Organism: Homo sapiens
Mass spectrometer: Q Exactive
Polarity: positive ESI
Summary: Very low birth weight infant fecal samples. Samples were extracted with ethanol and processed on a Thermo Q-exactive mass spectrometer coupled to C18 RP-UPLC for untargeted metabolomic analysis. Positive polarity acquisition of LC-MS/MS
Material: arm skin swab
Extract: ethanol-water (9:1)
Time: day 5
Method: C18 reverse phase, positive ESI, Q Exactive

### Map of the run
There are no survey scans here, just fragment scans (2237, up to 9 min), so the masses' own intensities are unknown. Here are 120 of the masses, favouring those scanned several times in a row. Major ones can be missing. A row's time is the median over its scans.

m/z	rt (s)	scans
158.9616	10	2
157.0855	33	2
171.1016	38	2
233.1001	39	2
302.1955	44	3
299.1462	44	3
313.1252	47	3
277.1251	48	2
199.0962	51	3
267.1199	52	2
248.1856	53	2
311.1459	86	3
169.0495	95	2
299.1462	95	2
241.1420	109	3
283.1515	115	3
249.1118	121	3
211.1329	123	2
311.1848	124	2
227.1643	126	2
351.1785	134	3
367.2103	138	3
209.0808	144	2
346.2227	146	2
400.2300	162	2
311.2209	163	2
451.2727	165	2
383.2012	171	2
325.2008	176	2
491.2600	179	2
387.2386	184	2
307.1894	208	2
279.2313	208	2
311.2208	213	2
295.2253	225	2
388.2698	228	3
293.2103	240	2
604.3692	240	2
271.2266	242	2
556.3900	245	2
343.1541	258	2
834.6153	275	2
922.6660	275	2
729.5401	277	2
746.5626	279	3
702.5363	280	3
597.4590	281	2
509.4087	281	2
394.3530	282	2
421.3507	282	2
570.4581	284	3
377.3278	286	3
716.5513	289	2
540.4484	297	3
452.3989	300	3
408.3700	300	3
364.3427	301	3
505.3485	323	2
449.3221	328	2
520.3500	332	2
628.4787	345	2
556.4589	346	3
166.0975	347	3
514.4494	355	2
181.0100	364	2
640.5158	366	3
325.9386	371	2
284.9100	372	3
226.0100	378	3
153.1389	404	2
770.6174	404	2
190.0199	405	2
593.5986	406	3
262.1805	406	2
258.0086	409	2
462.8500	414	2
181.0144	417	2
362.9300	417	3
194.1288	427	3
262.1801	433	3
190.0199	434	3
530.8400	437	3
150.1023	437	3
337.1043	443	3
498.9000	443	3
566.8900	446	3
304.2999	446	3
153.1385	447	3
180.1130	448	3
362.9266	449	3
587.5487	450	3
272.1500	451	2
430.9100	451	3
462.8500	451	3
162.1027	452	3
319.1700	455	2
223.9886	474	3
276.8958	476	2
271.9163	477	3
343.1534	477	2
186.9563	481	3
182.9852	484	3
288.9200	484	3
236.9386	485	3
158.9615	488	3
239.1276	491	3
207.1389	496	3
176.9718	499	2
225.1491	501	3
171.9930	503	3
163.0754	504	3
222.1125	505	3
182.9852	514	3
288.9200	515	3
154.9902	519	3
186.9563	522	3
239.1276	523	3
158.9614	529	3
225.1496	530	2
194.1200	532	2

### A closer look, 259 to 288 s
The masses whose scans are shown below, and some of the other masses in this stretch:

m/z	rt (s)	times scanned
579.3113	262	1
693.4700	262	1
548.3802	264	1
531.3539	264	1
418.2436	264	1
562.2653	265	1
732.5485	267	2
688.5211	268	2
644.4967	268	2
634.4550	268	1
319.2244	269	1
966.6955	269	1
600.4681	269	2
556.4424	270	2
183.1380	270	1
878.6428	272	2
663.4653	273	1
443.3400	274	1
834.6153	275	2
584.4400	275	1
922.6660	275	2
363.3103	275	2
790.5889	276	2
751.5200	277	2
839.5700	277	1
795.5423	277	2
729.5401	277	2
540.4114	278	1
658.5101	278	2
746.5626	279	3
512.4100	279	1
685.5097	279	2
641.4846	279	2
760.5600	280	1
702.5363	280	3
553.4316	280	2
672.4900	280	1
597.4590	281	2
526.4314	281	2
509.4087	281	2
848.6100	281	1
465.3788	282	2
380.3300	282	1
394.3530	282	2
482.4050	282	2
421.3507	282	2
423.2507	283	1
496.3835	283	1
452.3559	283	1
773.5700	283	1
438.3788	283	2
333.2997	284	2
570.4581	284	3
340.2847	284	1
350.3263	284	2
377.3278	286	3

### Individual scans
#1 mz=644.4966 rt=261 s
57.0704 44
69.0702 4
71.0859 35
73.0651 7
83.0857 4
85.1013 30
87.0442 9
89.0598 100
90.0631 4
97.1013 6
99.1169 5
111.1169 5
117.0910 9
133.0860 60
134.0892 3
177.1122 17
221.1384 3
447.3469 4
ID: Tentatively CCCCCCCCCCCCOCCOCCOCCOCCOCCOCCOCCOCCOCCOCCO or a related isomer (C32H66O11, [M+NH4]+). (p = 0.54). Class: Organooxygen compounds.
Peak assignments: 177.1122 C8H17O4+; 133.0860 C6H13O3+; 117.0910 C6H13O2+; 111.1169 C8H15+; 99.1169 C7H15+; 97.1013 C7H13+; 89.0598 C4H9O2+; 87.0442 C4H7O2+; 85.1013 C6H13+; 73.0651 C4H9O+; 71.0859 C5H11+; 69.0702 C5H9+; 57.0704 C4H9+

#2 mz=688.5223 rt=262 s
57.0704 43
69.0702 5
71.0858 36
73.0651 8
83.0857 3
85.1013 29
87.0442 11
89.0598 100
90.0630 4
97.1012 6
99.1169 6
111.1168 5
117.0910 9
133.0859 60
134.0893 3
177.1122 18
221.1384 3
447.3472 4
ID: Tentatively CCCCCCCCCCCCOCCOCCOCCOCCOCCOCCOCCOCCOCCOCCOCCO or a related isomer (C34H70O12, [M+NH4]+). (p = 0.57).
Peak assignments: 177.1122 C8H17O4+; 133.0859 C6H13O3+; 117.0910 C6H13O2+; 111.1168 C8H15+; 99.1169 C7H15+; 97.1012 C7H13+; 89.0598 C4H9O2+; 87.0442 C4H7O2+; 85.1013 C6H13+; 73.0651 C4H9O+; 71.0858 C5H11+; 69.0702 C5H9+; 57.0704 C4H9+

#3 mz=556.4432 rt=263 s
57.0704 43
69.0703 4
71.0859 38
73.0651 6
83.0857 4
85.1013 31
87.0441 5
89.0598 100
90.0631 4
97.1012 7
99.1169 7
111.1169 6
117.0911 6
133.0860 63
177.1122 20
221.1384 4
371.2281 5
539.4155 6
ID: [M+NH4]+ of C28H58O9; probably Octaethylene glycol monododecyl ether, CCCCCCCCCCCCOCCOCCOCCOCCOCCOCCOCCOCCO or a near isomer. (p = 0.73).
Peak assignments: 539.4155 C28H59O9+ (loss of NH3); 371.2281 C16H35O9+ (loss of C12H27N); 177.1122 C8H17O4+; 133.0860 C6H13O3+; 117.0911 C6H13O2+; 111.1169 C8H15+; 99.1169 C7H15+; 97.1012 C7H13+; 89.0598 C4H9O2+; 87.0441 C4H7O2+; 85.1013 C6H13+; 73.0651 C4H9O+; 71.0859 C5H11+; 69.0703 C5H9+; 57.0704 C4H9+

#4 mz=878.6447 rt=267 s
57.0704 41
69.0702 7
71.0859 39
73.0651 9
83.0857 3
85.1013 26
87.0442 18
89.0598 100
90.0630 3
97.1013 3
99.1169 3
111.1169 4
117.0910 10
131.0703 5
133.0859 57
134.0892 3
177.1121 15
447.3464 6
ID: Tentatively CCCCCCCCCCCCCOCCOCCOCCOCCOCCOCCOCCOCCOCCOCCOCCOCCOCCOCCOCCO or a related isomer (C43H88O16, [M+NH4]+). (p = 0.51). Class: Organooxygen compounds.
Chance of each structure for C43H88O16 [M+NH4]+: 28% CCCCCCCCCCCCCOCCOCCOCCOCCOCCOCCOCCOCCOCCOCCOCCOCCOCCOCCOCCO; 7% CC(C)CCCCCCCCCCOCCOCCOCCOCCOCCOCCOCCOCCOCCOCCOCCOCCOCCOCCOCCO; 65% other
Peak assignments: 447.3464 C28H47O4+; 177.1121 C8H17O4+; 133.0859 C6H13O3+; 131.0703 C6H11O3+; 117.0910 C6H13O2+; 111.1169 C8H15+; 89.0598 C4H9O2+; 87.0442 C4H7O2+; 85.1013 C6H13+; 73.0651 C4H9O+; 71.0859 C5H11+; 69.0702 C5H9+; 57.0704 C4H9+

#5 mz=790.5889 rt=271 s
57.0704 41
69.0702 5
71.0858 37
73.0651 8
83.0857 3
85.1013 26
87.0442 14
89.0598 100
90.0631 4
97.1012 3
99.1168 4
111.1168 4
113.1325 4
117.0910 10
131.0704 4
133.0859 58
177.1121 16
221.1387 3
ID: Likely formula C39H80O14 ([M+NH4]+, ion C39H84NO14+). (p = 0.90). Class: Organooxygen compounds.
Chance of each structure for C39H80O14 [M+NH4]+: 26% CCCCCCCCCCCCCOCCOCCOCCOCCOCCOCCOCCOCCOCCOCCOCCOCCOCCO; 5% CC(C)CCCCCCCCCCOCCOCCOCCOCCOCCOCCOCCOCCOCCOCCOCCOCCOCCO; 69% other
Peak assignments: 177.1121 C8H17O4+; 133.0859 C6H13O3+; 117.0910 C6H13O2+; 111.1168 C8H15+; 89.0598 C4H9O2+; 87.0442 C4H7O2+; 85.1013 C6H13+; 73.0651 C4H9O+; 71.0858 C5H11+; 69.0702 C5H9+; 57.0704 C4H9+

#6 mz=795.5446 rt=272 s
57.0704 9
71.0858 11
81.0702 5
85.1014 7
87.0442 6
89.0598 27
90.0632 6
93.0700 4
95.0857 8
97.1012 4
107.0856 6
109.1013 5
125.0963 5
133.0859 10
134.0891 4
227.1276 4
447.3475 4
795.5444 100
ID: Appears at about the same time as scan 5, and together they fit one molecule, C39H80O14, as [M+NH4]+ there and [M+Na]+ here. The ion is then C39H80NaO14+.
Peak assignments: 795.5444 C39H80NaO14+ precursor; 227.1276 C12H19O4+; 133.0859 C6H13O3+; 109.1013 C8H13+; 107.0856 C8H11+; 97.1012 C7H13+; 95.0857 C7H11+; 93.0700 C7H9+; 89.0598 C4H9O2+; 87.0442 C4H7O2+; 85.1014 C6H13+; 81.0702 C6H9+; 71.0858 C5H11+; 57.0704 C4H9+

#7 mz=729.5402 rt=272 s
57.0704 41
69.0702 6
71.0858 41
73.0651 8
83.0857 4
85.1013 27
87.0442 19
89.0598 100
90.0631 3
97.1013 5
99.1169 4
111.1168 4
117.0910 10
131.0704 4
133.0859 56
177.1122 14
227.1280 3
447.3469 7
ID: Tentative composition C37H77O13+. (p = 0.52).
Chance of each structure for C37H76O13 [M+H]+: 26% CCCCCCCCCCCCCOCCOCCOCCOCCOCCOCCOCCOCCOCCOCCOCCOCCO; 3% CCCCCCC(CCCCC)COCCOCCOCCOCCOCCOCCOCCOCCOCCOCCOCCOCCO; 71% other
Peak assignments: 177.1122 C8H17O4+; 133.0859 C6H13O3+; 117.0910 C6H13O2+; 111.1168 C8H15+; 97.1013 C7H13+; 89.0598 C4H9O2+; 87.0442 C4H7O2+; 85.1013 C6H13+; 73.0651 C4H9O+; 71.0858 C5H11+; 69.0702 C5H9+; 57.0704 C4H9+

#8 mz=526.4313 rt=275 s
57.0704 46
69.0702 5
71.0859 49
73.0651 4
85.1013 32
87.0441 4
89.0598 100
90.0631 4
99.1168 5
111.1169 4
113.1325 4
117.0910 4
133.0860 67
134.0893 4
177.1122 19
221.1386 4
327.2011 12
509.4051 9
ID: Tentatively CCCCCCCCCCCCCOCCOCCOCCOCCOCCOCCOCCO or a related isomer (C27H56O8, [M+NH4]+). (p = 0.69). Class: Organooxygen compounds.
Peak assignments: 509.4051 C27H57O8+ (loss of NH3); 327.2011 C14H31O8+ (loss of C13H29N); 117.0910 C6H13O2+; 113.1325 C8H17+; 111.1169 C8H15+; 99.1168 C7H15+; 85.1013 C6H13+; 71.0859 C5H11+; 69.0702 C5H9+; 57.0704 C4H9+

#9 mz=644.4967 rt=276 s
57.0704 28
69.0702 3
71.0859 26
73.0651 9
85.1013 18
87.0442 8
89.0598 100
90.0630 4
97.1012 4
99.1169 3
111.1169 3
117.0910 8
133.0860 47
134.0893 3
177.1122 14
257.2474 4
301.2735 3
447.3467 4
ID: Tentatively CCCCCCCCCCCCOCCOCCOCCOCCOCCOCCOCCOCCOCCOCCO or a related isomer (C32H66O11, [M+NH4]+). (p = 0.54). Class: Organooxygen compounds.
Peak assignments: 257.2474 C16H33O2+; 177.1122 C8H17O4+; 133.0860 C6H13O3+; 117.0910 C6H13O2+; 97.1012 C7H13+; 89.0598 C4H9O2+; 87.0442 C4H7O2+; 85.1013 C6H13+; 73.0651 C4H9O+; 71.0859 C5H11+; 57.0704 C4H9+

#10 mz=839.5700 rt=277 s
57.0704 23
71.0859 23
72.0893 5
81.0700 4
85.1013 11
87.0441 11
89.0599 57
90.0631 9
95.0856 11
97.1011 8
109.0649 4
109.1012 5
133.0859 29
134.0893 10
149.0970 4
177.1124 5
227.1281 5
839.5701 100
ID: Likely formula C41H84O15 ([M+Na]+, ion C41H84NaO15+). This ion alone may not settle the call. (p = 0.74).
Peak assignments: 839.5701 C41H84NaO15+ precursor; 227.1281 C12H19O4+; 177.1124 C8H17O4+; 149.0970 C10H13O+; 133.0859 C6H13O3+; 109.1012 C8H13+; 109.0649 C7H9O+; 97.1011 C7H13+; 95.0856 C7H11+; 89.0599 C4H9O2+; 87.0441 C4H7O2+; 85.1013 C6H13+; 81.0700 C6H9+; 71.0859 C5H11+; 57.0704 C4H9+

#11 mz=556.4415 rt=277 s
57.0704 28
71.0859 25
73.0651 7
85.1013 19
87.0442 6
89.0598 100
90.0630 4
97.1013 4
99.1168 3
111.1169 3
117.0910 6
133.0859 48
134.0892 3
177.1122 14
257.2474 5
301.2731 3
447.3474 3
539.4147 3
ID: [M+NH4]+ of C28H58O9; probably Octaethylene glycol monododecyl ether, CCCCCCCCCCCCOCCOCCOCCOCCOCCOCCOCCOCCO or a near isomer. (p = 0.74). Class: Organooxygen compounds.
Peak assignments: 257.2474 C16H33O2+; 177.1122 C8H17O4+; 133.0859 C6H13O3+; 117.0910 C6H13O2+; 97.1013 C7H13+; 89.0598 C4H9O2+; 87.0442 C4H7O2+; 85.1013 C6H13+; 73.0651 C4H9O+; 71.0859 C5H11+; 57.0704 C4H9+

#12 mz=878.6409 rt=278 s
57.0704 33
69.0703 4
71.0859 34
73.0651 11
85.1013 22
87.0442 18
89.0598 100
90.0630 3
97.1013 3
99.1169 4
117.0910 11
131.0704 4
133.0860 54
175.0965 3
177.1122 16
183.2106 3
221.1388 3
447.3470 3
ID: Tentatively CCCCCCCCCCCCCOCCOCCOCCOCCOCCOCCOCCOCCOCCOCCOCCOCCOCCOCCOCCO or a related isomer (C43H88O16, [M+NH4]+). (p = 0.51). Class: Organooxygen compounds.
Chance of each structure for C43H88O16 [M+NH4]+: 28% CCCCCCCCCCCCCOCCOCCOCCOCCOCCOCCOCCOCCOCCOCCOCCOCCOCCOCCOCCO; 7% CC(C)CCCCCCCCCCOCCOCCOCCOCCOCCOCCOCCOCCOCCOCCOCCOCCOCCOCCOCCO; 65% other
Peak assignments: 177.1122 C8H17O4+; 133.0860 C6H13O3+; 131.0704 C6H11O3+; 117.0910 C6H13O2+; 89.0598 C4H9O2+; 87.0442 C4H7O2+; 85.1013 C6H13+; 73.0651 C4H9O+; 71.0859 C5H11+; 57.0704 C4H9+

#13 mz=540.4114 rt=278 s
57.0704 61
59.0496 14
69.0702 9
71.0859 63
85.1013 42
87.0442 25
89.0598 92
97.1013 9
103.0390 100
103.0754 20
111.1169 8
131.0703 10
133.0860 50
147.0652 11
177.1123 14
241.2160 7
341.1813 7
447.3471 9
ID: Tentatively CCCCCCCCCCCCCOCCOCCOCCOCCOCCOCCOCC(=O)O or a related isomer (C27H54O9, [M+NH4]+). (p = 0.67). Class: Carboxylic acids and derivatives.
Peak assignments: 341.1813 C14H29O9+ (loss of C13H29N); 241.2160 C15H29O2+; 177.1123 C8H17O4+; 147.0652 C6H11O4+; 133.0860 C6H13O3+; 131.0703 C6H11O3+; 111.1169 C8H15+; 103.0754 C5H11O2+; 103.0390 C4H7O3+; 97.1013 C7H13+; 89.0598 C4H9O2+; 87.0442 C4H7O2+; 85.1013 C6H13+; 71.0859 C5H11+; 69.0702 C5H9+; 59.0496 C3H7O+; 57.0704 C4H9+

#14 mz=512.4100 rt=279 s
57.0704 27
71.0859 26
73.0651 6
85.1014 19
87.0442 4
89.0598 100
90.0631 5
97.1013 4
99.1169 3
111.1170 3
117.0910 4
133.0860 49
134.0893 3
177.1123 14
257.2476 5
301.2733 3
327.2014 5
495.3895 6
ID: Level 4: C33H50O3 | [M+NH4]+.
Peak assignments: 257.2476 C16H33O2+; 85.1014 C6H13+; 73.0651 C4H9O+; 71.0859 C5H11+; 57.0704 C4H9+

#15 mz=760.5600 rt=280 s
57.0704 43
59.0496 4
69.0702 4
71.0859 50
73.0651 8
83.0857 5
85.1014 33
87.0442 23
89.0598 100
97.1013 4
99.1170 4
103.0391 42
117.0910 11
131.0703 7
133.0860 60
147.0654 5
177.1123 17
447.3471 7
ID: Low-mass fragments fit 103.0391 C4H7O3+, 89.0598 C4H9O2+, 87.0442 C4H7O2+, 85.1014 C6H13+, 83.0857 C6H11+, 71.0859 C5H11+, 57.0704 C4H9+.

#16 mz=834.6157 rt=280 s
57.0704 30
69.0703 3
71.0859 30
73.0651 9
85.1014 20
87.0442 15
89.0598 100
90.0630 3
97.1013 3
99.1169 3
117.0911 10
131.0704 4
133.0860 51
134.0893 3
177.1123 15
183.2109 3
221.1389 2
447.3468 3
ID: Comes out with scan 10, and the two masses fit one molecule, C41H84O15, as [M+Na]+ there and [M+NH4]+ here. That would make the ion C41H88NO15+.
Chance of each structure for C41H84O15 [M+NH4]+: 28% CCCCCCCCCCCCCOCCOCCOCCOCCOCCOCCOCCOCCOCCOCCOCCOCCOCCOCCO; 6% CC(C)CCCCCCCCCCOCCOCCOCCOCCOCCOCCOCCOCCOCCOCCOCCOCCOCCOCCO; 66% other
Peak assignments: 177.1123 C8H17O4+; 133.0860 C6H13O3+; 117.0911 C6H13O2+; 89.0598 C4H9O2+; 87.0442 C4H7O2+; 85.1014 C6H13+; 73.0651 C4H9O+; 71.0859 C5H11+; 57.0704 C4H9+

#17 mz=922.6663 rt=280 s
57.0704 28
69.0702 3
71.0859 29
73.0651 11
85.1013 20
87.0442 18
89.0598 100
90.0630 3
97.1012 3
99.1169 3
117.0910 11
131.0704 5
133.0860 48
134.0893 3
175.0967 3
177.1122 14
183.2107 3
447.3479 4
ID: Tentatively CCCCCCCCCCCCCOCCOCCOCCOCCOCCOCCOCCOCCOCCOCCOCCOCCOCCOCCOCCOCCO or a related isomer (C45H92O17, [M+NH4]+). (p = 0.51).
Chance of each structure for C45H92O17 [M+NH4]+: 33% CCCCCCCCCCCCCOCCOCCOCCOCCOCCOCCOCCOCCOCCOCCOCCOCCOCCOCCOCCOCCO; 9% CC(C)CCCCCCCCCCOCCOCCOCCOCCOCCOCCOCCOCCOCCOCCOCCOCCOCCOCCOCCOCCO; 58% other
Peak assignments: 447.3479 C28H47O4+; 177.1122 C8H17O4+; 133.0860 C6H13O3+; 131.0704 C6H11O3+; 117.0910 C6H13O2+; 89.0598 C4H9O2+; 87.0442 C4H7O2+; 85.1013 C6H13+; 73.0651 C4H9O+; 71.0859 C5H11+; 57.0704 C4H9+

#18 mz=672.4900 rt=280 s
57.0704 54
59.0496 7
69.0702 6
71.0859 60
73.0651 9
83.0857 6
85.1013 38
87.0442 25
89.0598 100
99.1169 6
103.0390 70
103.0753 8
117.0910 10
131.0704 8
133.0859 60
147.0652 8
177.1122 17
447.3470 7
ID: Tentatively CCCCCCCCCCCCCOCCOCCOCCOCCOCCOCCOCCOCCOCCOCC(=O)O or a related isomer (C33H66O12, [M+NH4]+). (p = 0.53). Class: Carboxylic acids and derivatives.
Peak assignments: 177.1122 C8H17O4+; 147.0652 C6H11O4+; 133.0859 C6H13O3+; 131.0704 C6H11O3+; 117.0910 C6H13O2+; 103.0753 C5H11O2+; 103.0390 C4H7O3+; 99.1169 C7H15+; 89.0598 C4H9O2+; 87.0442 C4H7O2+; 85.1013 C6H13+; 83.0857 C6H11+; 73.0651 C4H9O+; 71.0859 C5H11+; 69.0702 C5H9+; 59.0496 C3H7O+; 57.0704 C4H9+

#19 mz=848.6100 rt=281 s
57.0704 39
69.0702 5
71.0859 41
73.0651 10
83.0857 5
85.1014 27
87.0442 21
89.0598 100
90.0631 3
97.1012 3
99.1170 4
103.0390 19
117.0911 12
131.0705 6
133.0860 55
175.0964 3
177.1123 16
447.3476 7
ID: Low-mass fragments fit 103.0390 C4H7O3+, 89.0598 C4H9O2+, 87.0442 C4H7O2+, 85.1014 C6H13+, 71.0859 C5H11+, 57.0704 C4H9+.

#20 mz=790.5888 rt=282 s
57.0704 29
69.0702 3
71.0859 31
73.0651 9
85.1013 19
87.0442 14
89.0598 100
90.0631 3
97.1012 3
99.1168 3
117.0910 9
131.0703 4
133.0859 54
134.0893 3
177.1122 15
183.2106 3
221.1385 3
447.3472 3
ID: Likely formula C39H80O14 ([M+NH4]+, ion C39H84NO14+). (p = 0.90). Class: Organooxygen compounds.
Chance of each structure for C39H80O14 [M+NH4]+: 26% CCCCCCCCCCCCCOCCOCCOCCOCCOCCOCCOCCOCCOCCOCCOCCOCCOCCO; 5% CC(C)CCCCCCCCCCOCCOCCOCCOCCOCCOCCOCCOCCOCCOCCOCCOCCOCCO; 69% other
Peak assignments: 177.1122 C8H17O4+; 133.0859 C6H13O3+; 131.0703 C6H11O3+; 117.0910 C6H13O2+; 89.0598 C4H9O2+; 87.0442 C4H7O2+; 85.1013 C6H13+; 73.0651 C4H9O+; 71.0859 C5H11+; 57.0704 C4H9+

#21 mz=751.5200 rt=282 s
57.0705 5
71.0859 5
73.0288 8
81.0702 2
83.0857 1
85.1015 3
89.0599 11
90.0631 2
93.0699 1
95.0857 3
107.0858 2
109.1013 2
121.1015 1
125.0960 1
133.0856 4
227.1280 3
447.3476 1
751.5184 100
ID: Likely formula C37H76O13 ([M+Na]+, ion C37H76NaO13+). This ion alone may not settle the call. (p = 0.74).
Peak assignments: 751.5184 C37H76NaO13+ precursor; 227.1280 C12H19O4+; 133.0856 C6H13O3+; 109.1013 C8H13+; 107.0858 C8H11+; 95.0857 C7H11+; 93.0699 C7H9+; 89.0599 C4H9O2+; 85.1015 C6H13+; 83.0857 C6H11+; 81.0702 C6H9+; 73.0288 C3H5O2+; 71.0859 C5H11+; 57.0705 C4H9+

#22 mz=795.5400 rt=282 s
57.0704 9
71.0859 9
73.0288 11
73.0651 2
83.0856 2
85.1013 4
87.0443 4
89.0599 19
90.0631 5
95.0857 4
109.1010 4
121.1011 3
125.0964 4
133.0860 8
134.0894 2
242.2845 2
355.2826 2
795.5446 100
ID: Comes out with scan 5, and the two masses fit one molecule, C39H80O14, as [M+NH4]+ there and [M+Na]+ here. That would make the ion C39H80NaO14+.
Peak assignments: 795.5446 C39H80NaO14+ precursor; 133.0860 C6H13O3+; 109.1010 C8H13+; 95.0857 C7H11+; 89.0599 C4H9O2+; 87.0443 C4H7O2+; 85.1013 C6H13+; 83.0856 C6H11+; 73.0651 C4H9O+; 73.0288 C3H5O2+; 71.0859 C5H11+; 57.0704 C4H9+

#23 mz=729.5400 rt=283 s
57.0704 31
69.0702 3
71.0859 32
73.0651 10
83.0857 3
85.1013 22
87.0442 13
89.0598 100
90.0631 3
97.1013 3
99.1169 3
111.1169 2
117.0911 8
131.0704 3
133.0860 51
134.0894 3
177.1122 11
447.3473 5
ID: Appears at about the same time as scan 21, and together they fit one molecule, C37H76O13, as [M+Na]+ there and [M+H]+ here. The ion is then C37H77O13+.
Chance of each structure for C37H76O13 [M+H]+: 26% CCCCCCCCCCCCCOCCOCCOCCOCCOCCOCCOCCOCCOCCOCCOCCOCCO; 3% CCCCCCC(CCCCC)COCCOCCOCCOCCOCCOCCOCCOCCOCCOCCOCCOCCO; 71% other
Peak assignments: 177.1122 C8H17O4+; 133.0860 C6H13O3+; 117.0911 C6H13O2+; 89.0598 C4H9O2+; 87.0442 C4H7O2+; 85.1013 C6H13+; 73.0651 C4H9O+; 71.0859 C5H11+; 57.0704 C4H9+

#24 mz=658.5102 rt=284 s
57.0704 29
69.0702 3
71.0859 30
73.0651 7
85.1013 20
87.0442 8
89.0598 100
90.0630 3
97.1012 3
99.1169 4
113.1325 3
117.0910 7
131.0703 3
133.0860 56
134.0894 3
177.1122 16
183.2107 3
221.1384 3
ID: Tentatively C13-Alcohol-10-ethoxylate, CCCCCCCCCCCCCOCCOCCOCCOCCOCCOCCOCCOCCOCCOCCO or a related isomer (C33H68O11, [M+NH4]+). (p = 0.53). Class: Organooxygen compounds.
Chance of each structure for C33H68O11 [M+NH4]+: 38% C13-Alcohol-10-ethoxylate, CCCCCCCCCCCCCOCCOCCOCCOCCOCCOCCOCCOCCOCCOCCO; 4% CC(C)CCCCCCCCCCOCCOCCOCCOCCOCCOCCOCCOCCOCCOCCO; 58% other
Peak assignments: 177.1122 C8H17O4+; 133.0860 C6H13O3+; 117.0910 C6H13O2+; 89.0598 C4H9O2+; 87.0442 C4H7O2+; 85.1013 C6H13+; 73.0651 C4H9O+; 71.0859 C5H11+; 57.0704 C4H9+

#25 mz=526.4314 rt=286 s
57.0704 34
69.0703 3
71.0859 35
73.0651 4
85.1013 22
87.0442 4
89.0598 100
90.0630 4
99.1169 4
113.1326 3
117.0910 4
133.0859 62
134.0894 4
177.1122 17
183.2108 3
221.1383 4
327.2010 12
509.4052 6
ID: Tentatively CCCCCCCCCCCCCOCCOCCOCCOCCOCCOCCOCCO or a related isomer (C27H56O8, [M+NH4]+). (p = 0.69). Class: Organooxygen compounds.
Peak assignments: 509.4052 C27H57O8+ (loss of NH3); 327.2010 C14H31O8+ (loss of C13H29N); 117.0910 C6H13O2+; 99.1169 C7H15+; 85.1013 C6H13+; 73.0651 C4H9O+; 71.0859 C5H11+; 57.0704 C4H9+

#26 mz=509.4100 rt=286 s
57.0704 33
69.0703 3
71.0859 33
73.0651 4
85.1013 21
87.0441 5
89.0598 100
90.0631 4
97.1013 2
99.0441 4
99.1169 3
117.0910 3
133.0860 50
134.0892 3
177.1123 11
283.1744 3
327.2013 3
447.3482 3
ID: Comes out with scan 8, and together they fit one molecule, C27H56O8, as [M+NH4]+ there and [M+H]+ here. Without that clue: Low-mass fragments fit 89.0598 C4H9O2+, 85.1013 C6H13+, 71.0859 C5H11+, 57.0704 C4H9+.

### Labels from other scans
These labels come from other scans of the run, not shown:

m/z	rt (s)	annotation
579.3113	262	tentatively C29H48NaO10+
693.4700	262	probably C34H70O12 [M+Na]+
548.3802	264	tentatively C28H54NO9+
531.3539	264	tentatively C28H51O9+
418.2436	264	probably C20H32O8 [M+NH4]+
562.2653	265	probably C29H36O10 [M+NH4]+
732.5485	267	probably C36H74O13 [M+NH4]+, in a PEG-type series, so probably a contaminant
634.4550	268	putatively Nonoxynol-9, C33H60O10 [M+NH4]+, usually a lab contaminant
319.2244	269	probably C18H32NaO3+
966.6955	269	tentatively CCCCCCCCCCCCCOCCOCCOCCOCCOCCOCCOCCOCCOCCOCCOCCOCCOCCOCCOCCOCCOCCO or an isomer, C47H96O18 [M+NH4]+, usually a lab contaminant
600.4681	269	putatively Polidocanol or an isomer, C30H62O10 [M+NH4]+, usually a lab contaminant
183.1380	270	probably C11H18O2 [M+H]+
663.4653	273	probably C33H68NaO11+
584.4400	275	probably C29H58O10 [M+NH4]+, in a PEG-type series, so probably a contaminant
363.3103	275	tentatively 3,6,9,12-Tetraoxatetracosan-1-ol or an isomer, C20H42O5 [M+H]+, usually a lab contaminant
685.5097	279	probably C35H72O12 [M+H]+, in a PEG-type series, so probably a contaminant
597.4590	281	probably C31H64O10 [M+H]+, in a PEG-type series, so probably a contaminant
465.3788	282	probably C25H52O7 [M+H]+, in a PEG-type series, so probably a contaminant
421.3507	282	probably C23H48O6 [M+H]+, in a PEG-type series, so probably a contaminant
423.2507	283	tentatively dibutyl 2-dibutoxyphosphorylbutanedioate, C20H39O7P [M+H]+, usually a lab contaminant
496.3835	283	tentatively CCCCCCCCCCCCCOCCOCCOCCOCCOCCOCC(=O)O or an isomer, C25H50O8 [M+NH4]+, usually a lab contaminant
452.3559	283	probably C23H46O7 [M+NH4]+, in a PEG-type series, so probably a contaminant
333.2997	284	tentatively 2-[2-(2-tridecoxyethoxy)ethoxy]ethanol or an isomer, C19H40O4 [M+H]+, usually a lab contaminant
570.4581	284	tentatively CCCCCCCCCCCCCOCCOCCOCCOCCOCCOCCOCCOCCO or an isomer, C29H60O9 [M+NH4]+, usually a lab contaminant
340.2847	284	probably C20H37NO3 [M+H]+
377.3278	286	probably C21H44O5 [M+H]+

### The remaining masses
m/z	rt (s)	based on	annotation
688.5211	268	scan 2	tentatively CCCCCCCCCCCCOCCOCCOCCOCCOCCOCCOCCOCCOCCOCCOCCO or an isomer, C34H70O12 [M+NH4]+, usually a lab contaminant
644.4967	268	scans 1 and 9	tentatively CCCCCCCCCCCCOCCOCCOCCOCCOCCOCCOCCOCCOCCOCCO or an isomer, C32H66O11 [M+NH4]+, usually a lab contaminant
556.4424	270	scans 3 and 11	likely Octaethylene glycol monododecyl ether or an isomer, C28H58O9 [M+NH4]+, usually a lab contaminant
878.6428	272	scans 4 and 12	tentatively CCCCCCCCCCCCCOCCOCCOCCOCCOCCOCCOCCOCCOCCOCCOCCOCCOCCOCCOCCO or an isomer, C43H88O16 [M+NH4]+, usually a lab contaminant
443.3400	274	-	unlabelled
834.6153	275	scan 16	probably C41H84O15 [M+NH4]+, in a PEG-type series, so probably a contaminant
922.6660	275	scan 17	tentatively CCCCCCCCCCCCCOCCOCCOCCOCCOCCOCCOCCOCCOCCOCCOCCOCCOCCOCCOCCOCCO or an isomer, C45H92O17 [M+NH4]+, usually a lab contaminant
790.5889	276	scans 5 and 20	probably C39H80O14 [M+NH4]+, in a PEG-type series, so probably a contaminant
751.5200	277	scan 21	probably C37H76O13 [M+Na]+
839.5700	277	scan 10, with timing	probably [M+Na]+ of the molecule that gives 834.6153 (C41H84O15), in a PEG-type series, so probably a contaminant
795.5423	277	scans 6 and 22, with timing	probably [M+Na]+ of the molecule that gives 790.5889 (C39H80O14), in a PEG-type series, so probably a contaminant
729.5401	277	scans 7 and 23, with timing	probably [M+H]+ of the molecule that gives 751.5200 (C37H76O13)
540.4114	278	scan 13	tentatively CCCCCCCCCCCCCOCCOCCOCCOCCOCCOCCOCC(=O)O or an isomer, C27H54O9 [M+NH4]+, usually a lab contaminant
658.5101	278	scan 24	tentatively C13-Alcohol-10-ethoxylate or an isomer, C33H68O11 [M+NH4]+, usually a lab contaminant
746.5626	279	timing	probably [M+NH4]+ of the molecule that gives 751.5200 (C37H76O13)
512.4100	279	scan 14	probably C33H50O3 [M+NH4]+
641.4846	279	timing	probably [M+H]+ of the molecule that gives 658.5101 (tentatively C13-Alcohol-10-ethoxylate or an isomer), usually a lab contaminant
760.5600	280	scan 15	unlabelled
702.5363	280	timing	probably [M+NH4]+ of the molecule that gives 685.5097 (C35H72O12), in a PEG-type series, so probably a contaminant
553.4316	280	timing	probably [M+H]+ of the molecule that gives 570.4581 (tentatively CCCCCCCCCCCCCOCCOCCOCCOCCOCCOCCOCCOCCO or an isomer), usually a lab contaminant
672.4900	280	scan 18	tentatively CCCCCCCCCCCCCOCCOCCOCCOCCOCCOCCOCCOCCOCCOCC(=O)O or an isomer, C33H66O12 [M+NH4]+, usually a lab contaminant
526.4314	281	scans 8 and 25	tentatively CCCCCCCCCCCCCOCCOCCOCCOCCOCCOCCOCCO or an isomer, C27H56O8 [M+NH4]+, usually a lab contaminant
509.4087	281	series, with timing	probably [M+H]+ of the molecule that gives 526.4314 (tentatively CCCCCCCCCCCCCOCCOCCOCCOCCOCCOCCOCCO or an isomer), usually a lab contaminant
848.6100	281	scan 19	unlabelled
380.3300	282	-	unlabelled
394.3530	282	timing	probably [M+NH4]+ of the molecule that gives 377.3278 (C21H44O5)
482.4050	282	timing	probably [M+NH4]+ of the molecule that gives 465.3788 (C25H52O7), in a PEG-type series, so probably a contaminant
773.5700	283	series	probably a PEG-type polymer or detergent, in a series with steps of C2H4O
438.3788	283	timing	probably [M+NH4]+ of the molecule that gives 421.3507 (C23H48O6), in a PEG-type series, so probably a contaminant
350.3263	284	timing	probably [M+NH4]+ of the molecule that gives 333.2997 (tentatively 2-[2-(2-tridecoxyethoxy)ethoxy]ethanol or an isomer), usually a lab contaminant

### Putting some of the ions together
- At 275 s, 2 masses probably come from one molecule, C41H84O15, in a PEG-type series, so probably a contaminant: 834.6153 [M+NH4]+ and 839.5700 [M+Na]+.
- At 276 s, 2 masses probably come from one molecule, C39H80O14, in a PEG-type series, so probably a contaminant: 790.5889 [M+NH4]+ and 795.5423 [M+Na]+.
- At 277 s, 3 masses probably come from one molecule, C37H76O13: 751.5200 [M+Na]+, 729.5401 [M+H]+ and 746.5626 [M+NH4]+.
- At 278 s, 2 masses probably come from one molecule, tentatively C13-Alcohol-10-ethoxylate or an isomer (C33H68O11), usually a lab contaminant: 658.5101 [M+NH4]+ and 641.4846 [M+H]+.
- At 279 s, 2 masses probably come from one molecule, C35H72O12, in a PEG-type series, so probably a contaminant: 685.5097 [M+H]+ and 702.5363 [M+NH4]+.
- At 281 s, 2 masses probably come from one molecule, tentatively CCCCCCCCCCCCCOCCOCCOCCOCCOCCOCCOCCO or an isomer (C27H56O8), usually a lab contaminant: 526.4314 [M+NH4]+ and 509.4087 [M+H]+.
- At 282 s, 2 masses probably come from one molecule, C25H52O7, in a PEG-type series, so probably a contaminant: 465.3788 [M+H]+ and 482.4050 [M+NH4]+.
- At 282 s, 2 masses probably come from one molecule, C23H48O6, in a PEG-type series, so probably a contaminant: 421.3507 [M+H]+ and 438.3788 [M+NH4]+.
- At 284 s, 2 masses probably come from one molecule, tentatively 2-[2-(2-tridecoxyethoxy)ethoxy]ethanol or an isomer (C19H40O4), usually a lab contaminant: 333.2997 [M+H]+ and 350.3263 [M+NH4]+.
- At 284 s, 2 masses probably come from one molecule, tentatively CCCCCCCCCCCCCOCCOCCOCCOCCOCCOCCOCCOCCO or an isomer (C29H60O9), usually a lab contaminant: 570.4581 [M+NH4]+ and 553.4316 [M+H]+.
- At 286 s, 2 masses probably come from one molecule, C21H44O5: 377.3278 [M+H]+ and 394.3530 [M+NH4]+.